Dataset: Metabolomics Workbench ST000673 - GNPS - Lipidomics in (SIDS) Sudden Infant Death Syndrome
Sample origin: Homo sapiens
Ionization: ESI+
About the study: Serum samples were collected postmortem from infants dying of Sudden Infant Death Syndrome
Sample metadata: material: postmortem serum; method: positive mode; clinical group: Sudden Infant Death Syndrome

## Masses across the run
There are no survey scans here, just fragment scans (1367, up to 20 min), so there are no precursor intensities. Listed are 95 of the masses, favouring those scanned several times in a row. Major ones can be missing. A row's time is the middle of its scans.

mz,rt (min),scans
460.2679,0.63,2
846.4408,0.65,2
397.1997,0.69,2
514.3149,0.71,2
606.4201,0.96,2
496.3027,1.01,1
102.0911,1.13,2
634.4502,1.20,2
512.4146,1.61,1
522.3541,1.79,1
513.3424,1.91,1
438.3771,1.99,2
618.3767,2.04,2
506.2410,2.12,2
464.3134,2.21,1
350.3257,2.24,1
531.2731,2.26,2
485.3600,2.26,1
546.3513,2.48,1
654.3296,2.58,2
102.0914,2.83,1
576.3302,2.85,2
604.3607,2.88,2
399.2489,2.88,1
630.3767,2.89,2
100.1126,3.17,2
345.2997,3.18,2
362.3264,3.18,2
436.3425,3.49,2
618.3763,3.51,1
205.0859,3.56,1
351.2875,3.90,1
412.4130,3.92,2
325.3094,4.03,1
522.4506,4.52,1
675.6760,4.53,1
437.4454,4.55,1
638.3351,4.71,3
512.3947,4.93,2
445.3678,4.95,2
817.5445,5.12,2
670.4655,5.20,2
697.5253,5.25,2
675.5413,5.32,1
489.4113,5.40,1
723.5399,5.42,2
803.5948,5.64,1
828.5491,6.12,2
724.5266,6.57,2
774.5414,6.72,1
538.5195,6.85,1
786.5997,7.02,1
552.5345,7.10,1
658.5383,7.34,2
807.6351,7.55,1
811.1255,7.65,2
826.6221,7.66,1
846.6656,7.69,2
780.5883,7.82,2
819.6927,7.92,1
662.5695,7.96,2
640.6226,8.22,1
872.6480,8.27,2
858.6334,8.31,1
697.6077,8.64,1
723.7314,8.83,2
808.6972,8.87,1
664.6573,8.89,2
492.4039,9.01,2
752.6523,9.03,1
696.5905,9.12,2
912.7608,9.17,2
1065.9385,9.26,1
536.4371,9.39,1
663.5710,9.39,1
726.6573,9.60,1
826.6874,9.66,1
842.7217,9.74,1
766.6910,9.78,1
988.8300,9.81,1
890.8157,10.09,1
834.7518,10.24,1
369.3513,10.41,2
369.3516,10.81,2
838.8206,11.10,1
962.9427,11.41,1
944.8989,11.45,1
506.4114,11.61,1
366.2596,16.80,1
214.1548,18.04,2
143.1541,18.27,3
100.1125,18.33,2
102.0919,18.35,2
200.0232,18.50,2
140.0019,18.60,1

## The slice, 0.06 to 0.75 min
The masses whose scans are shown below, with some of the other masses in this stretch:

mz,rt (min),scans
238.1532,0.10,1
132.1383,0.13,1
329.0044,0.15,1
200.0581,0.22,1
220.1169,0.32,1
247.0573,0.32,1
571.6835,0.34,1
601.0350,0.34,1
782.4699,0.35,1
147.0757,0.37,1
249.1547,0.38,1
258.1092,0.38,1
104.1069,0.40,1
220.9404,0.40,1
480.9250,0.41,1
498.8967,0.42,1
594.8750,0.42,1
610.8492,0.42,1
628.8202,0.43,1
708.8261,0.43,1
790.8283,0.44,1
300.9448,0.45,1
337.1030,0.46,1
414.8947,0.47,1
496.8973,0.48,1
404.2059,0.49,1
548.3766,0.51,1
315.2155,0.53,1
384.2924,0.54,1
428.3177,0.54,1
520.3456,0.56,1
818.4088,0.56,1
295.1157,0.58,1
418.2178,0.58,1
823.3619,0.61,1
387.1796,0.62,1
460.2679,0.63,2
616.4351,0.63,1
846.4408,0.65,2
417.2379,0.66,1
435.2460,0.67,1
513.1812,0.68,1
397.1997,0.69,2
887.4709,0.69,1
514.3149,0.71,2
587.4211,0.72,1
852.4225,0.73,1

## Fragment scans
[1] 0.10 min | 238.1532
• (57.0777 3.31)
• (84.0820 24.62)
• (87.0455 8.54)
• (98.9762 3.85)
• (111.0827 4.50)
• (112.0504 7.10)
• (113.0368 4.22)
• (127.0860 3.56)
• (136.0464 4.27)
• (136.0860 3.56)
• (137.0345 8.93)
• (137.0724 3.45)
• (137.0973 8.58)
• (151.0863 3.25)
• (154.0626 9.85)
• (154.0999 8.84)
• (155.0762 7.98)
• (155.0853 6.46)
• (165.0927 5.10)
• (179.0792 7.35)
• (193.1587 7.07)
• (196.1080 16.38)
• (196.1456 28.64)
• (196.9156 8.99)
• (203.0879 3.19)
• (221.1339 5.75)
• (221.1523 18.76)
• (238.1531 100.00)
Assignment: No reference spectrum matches. Formula: undetermined. Losses from the precursor: C3H9N to 179.0792. Fragments with one fitting formula: 136.0860 C7H10N3+.

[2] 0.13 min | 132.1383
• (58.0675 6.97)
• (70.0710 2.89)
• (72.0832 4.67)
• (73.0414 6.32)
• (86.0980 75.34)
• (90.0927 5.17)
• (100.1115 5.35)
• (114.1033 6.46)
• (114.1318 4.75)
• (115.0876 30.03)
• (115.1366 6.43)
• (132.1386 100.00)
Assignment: Best ion formula, uncertain: C7H18NO+. This spectrum alone may not be enough to confirm it.

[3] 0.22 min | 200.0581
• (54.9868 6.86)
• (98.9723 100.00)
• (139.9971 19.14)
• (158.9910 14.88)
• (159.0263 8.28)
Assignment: Reads as calcium adduct ion (CaC5H15NO3Na+). Confidence 0.61.

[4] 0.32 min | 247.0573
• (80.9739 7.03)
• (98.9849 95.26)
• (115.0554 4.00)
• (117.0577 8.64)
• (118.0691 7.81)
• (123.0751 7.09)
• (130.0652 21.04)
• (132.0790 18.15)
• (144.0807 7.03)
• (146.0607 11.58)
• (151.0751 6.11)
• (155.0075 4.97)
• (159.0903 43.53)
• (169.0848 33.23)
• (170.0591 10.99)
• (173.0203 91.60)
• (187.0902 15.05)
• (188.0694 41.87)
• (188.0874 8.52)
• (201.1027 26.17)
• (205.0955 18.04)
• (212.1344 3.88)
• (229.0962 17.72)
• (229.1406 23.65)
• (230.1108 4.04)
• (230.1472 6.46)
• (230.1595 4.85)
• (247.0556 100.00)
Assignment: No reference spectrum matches. Formula: undetermined.

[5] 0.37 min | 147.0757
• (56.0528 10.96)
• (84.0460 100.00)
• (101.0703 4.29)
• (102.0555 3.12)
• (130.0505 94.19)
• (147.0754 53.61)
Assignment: Neutral formula C5H10N2O3 ([M+H]+); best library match Glutamine, SMILES N=C(O)CCC(N)C(=O)O. Class: Organic acids and derivatives > Carboxylic acids and derivatives.
Assigned peaks:
  m/z 101.0703 C4H9N2O+
  m/z 102.0555 C4H8NO2+
  m/z 130.0505 C5H8NO3+
  m/z 147.0754 C5H11N2O3+ (precursor)

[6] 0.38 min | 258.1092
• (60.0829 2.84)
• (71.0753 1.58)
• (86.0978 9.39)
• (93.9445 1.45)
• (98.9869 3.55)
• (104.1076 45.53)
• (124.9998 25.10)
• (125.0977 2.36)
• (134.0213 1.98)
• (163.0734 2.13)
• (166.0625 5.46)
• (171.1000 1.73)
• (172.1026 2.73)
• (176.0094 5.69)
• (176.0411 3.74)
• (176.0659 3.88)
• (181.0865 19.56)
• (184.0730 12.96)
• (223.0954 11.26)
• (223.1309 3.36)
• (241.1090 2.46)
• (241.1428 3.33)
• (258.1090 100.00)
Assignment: Tentative: Glycero-3-phosphocholine (C8H20NO6P, [M+H]+), C[N+](C)(C)CCOP(=O)([O-])OCC(O)CO, or a close isomer.
Assigned peaks:
  m/z 104.1076 C5H14NO+
  m/z 124.9998 C2H6O4P+
  m/z 166.0625 C5H13NO3P+
  m/z 184.0730 C5H15NO4P+
  m/z 258.1090 C8H21NO6P+ (precursor)

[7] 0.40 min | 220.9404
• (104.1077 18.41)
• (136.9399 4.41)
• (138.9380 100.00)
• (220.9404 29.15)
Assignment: Reads as inorganic or metal-containing ion. Confidence 0.80.

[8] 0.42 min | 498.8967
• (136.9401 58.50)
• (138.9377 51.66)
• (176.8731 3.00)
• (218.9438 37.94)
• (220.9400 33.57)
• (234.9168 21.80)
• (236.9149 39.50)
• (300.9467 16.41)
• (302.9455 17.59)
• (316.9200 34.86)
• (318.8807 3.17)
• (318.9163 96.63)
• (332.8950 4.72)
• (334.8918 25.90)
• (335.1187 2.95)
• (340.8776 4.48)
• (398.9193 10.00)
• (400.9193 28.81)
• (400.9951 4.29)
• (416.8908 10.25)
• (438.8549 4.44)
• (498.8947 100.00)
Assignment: Reads as salt cluster ion. Confidence 0.80.

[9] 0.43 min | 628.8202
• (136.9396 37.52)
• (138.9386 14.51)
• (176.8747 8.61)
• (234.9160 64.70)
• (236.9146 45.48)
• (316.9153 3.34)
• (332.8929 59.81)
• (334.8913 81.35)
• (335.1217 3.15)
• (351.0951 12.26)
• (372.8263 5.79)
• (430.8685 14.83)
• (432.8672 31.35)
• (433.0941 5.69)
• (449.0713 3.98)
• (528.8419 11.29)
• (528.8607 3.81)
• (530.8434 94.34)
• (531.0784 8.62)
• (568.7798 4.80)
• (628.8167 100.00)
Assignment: Reads as inorganic or metal-containing ion. Confidence 0.80.

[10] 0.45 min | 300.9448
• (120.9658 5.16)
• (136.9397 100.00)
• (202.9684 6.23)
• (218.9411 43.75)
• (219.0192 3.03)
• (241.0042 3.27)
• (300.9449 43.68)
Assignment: Reads as inorganic or metal-containing ion. Confidence 0.80.

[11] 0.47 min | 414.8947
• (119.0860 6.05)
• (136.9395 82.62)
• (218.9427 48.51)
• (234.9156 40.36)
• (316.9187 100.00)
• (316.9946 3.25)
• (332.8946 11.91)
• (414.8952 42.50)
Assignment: Reads as inorganic or metal-containing ion. Confidence 0.80.

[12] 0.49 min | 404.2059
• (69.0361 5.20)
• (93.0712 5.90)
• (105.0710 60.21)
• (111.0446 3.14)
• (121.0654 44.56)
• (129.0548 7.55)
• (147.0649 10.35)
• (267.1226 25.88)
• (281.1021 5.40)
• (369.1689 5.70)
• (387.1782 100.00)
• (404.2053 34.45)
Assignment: Likely formula C22H26O6 ([M+NH4]+, ion C22H30NO6+). Confidence 0.99.
Possible structures for C22H26O6 [M+NH4]+ (probability):
  Cc1ccc(C2OC3COC(c4ccc(C)cc4)OC3C(C(O)CO)O2)cc1 (47%)
  Cc1cccc(C2OC3COC(c4cccc(C)c4)OC3C(C(O)CO)O2)c1 (6%)
  Cc1ccccc1C1OC2COC(c3ccccc3C)OC2C(C(O)CO)O1 (5%)
  Cc1ccc(C2OCC(C3OC(c4ccc(C)cc4)OC3C(O)CO)O2)cc1 (4%)
  none of these (38%)
Assigned peaks:
  m/z 121.0654 C8H9O+
  m/z 129.0548 C6H9O3+
  m/z 147.0649 C6H11O4+
  m/z 267.1226 C14H19O5+
  m/z 281.1021 C14H17O6+
  m/z 369.1689 C22H25O5+
  m/z 387.1782 C22H27O6+
  m/z 404.2053 C22H30NO6+ (precursor)

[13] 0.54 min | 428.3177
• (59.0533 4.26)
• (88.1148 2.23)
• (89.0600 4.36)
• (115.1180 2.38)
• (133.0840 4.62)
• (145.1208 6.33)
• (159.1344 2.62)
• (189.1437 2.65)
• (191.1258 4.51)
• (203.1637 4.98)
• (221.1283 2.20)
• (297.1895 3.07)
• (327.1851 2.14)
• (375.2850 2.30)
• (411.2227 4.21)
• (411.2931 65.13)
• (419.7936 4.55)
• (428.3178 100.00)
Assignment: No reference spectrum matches. Formula candidates: C24H46NO3S+, score 0.31. Losses from the precursor: NH3 to 411.2931. Fragments with one fitting formula: 89.0600 C4H9O2+.

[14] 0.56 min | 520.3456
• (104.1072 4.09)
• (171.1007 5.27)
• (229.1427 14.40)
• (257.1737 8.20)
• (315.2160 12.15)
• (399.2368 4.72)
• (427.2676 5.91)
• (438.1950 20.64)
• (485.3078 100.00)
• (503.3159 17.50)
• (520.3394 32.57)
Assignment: Likely formula C26H46O9 ([M+NH4]+, ion C26H50NO9+). Confidence 0.97. Likely class: Hydroxy acids and derivatives.
Possible structures for C26H46O9 [M+NH4]+ (probability):
  O=C(O)CCCCCCCC(=O)OCCCCCOC(=O)CCCCCCCC(=O)OCCCO (in silico) (15%)
  none of these (85%)
Assigned peaks:
  m/z 171.1007 C9H15O3+
  m/z 229.1427 C12H21O4+
  m/z 257.1737 C14H25O4+
  m/z 315.2160 C17H31O5+
  m/z 427.2676 C23H39O7+
  m/z 485.3078 C26H45O8+

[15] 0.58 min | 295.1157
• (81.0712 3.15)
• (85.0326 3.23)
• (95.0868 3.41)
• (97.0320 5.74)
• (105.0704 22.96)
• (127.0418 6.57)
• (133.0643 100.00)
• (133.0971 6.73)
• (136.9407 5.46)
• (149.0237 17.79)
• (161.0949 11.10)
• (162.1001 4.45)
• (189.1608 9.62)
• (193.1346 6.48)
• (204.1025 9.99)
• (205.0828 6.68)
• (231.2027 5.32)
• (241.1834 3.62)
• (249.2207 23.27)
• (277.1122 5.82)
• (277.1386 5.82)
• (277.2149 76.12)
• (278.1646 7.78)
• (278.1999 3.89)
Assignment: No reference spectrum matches. Formula: undetermined. Losses from the precursor: C6H10O5 to 133.0643. Fragments with one fitting formula: 133.0971 C5H13N2O2+, 105.0704 C8H9+.

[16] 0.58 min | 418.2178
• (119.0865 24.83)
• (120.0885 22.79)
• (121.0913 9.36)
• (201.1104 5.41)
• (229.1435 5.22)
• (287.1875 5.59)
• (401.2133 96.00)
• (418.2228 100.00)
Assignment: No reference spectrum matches. Formula candidates: C18H32N3O8+, score 0.44. Fragments with one fitting formula: 119.0865 C9H11+.

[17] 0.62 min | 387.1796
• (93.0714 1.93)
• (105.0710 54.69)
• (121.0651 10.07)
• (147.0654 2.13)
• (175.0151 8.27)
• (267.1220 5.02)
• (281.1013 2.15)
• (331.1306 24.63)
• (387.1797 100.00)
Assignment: Best ion formula, uncertain: C22H27O6+.

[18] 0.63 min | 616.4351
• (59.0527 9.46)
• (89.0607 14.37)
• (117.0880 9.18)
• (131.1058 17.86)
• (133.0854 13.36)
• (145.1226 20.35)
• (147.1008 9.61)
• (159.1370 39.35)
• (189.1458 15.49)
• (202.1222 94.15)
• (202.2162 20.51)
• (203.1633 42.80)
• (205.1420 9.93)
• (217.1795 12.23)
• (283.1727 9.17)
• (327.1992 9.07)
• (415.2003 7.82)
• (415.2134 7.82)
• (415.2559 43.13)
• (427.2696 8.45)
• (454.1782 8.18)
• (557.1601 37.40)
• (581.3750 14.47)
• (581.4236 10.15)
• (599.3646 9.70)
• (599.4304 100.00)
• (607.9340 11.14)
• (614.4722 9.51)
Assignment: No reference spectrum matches. Formula: undetermined. Fragments with one fitting formula: 145.1226 C8H17O2+, 89.0607 C4H9O2+.

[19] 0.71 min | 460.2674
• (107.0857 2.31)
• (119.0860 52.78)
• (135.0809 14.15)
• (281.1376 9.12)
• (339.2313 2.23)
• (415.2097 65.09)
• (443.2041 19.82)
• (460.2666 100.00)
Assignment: Best ion formula, uncertain: C26H38NO6+. Confidence 0.59.
Assigned peaks:
  m/z 119.0860 C9H11+
  m/z 135.0809 C9H11O+
  m/z 281.1376 C15H21O5+
  m/z 415.2097 C24H31O6+
  m/z 460.2666 C26H38NO6+ (precursor)

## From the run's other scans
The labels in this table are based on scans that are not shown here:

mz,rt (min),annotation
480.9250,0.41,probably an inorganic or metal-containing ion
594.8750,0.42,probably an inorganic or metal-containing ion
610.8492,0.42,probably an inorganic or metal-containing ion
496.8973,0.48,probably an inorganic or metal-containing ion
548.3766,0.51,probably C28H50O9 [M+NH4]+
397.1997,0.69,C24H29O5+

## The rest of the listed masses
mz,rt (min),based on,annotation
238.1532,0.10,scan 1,no label
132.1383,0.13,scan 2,tentatively C7H18NO+
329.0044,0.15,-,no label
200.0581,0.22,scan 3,probably a calcium adduct ion
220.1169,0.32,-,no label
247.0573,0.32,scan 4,no label
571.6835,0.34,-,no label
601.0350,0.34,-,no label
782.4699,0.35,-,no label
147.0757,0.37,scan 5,"putatively Glutamine, C5H10N2O3 [M+H]+"
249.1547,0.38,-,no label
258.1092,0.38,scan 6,"tentatively Glycero-3-phosphocholine or an isomer, C8H20NO6P [M+H]+"
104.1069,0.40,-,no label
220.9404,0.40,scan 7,probably an inorganic or metal-containing ion
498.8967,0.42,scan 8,probably a salt cluster ion
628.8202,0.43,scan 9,probably an inorganic or metal-containing ion
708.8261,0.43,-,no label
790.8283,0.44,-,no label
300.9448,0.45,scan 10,probably an inorganic or metal-containing ion
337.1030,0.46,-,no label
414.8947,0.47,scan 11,probably an inorganic or metal-containing ion
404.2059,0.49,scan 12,probably C22H26O6 [M+NH4]+
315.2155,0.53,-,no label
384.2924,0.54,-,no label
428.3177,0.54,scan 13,no label
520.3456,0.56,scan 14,probably C26H46O9 [M+NH4]+
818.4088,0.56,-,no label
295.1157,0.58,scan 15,no label
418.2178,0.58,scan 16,no label
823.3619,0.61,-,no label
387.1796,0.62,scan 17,tentatively C22H27O6+
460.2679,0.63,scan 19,tentatively C26H38NO6+
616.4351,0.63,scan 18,no label
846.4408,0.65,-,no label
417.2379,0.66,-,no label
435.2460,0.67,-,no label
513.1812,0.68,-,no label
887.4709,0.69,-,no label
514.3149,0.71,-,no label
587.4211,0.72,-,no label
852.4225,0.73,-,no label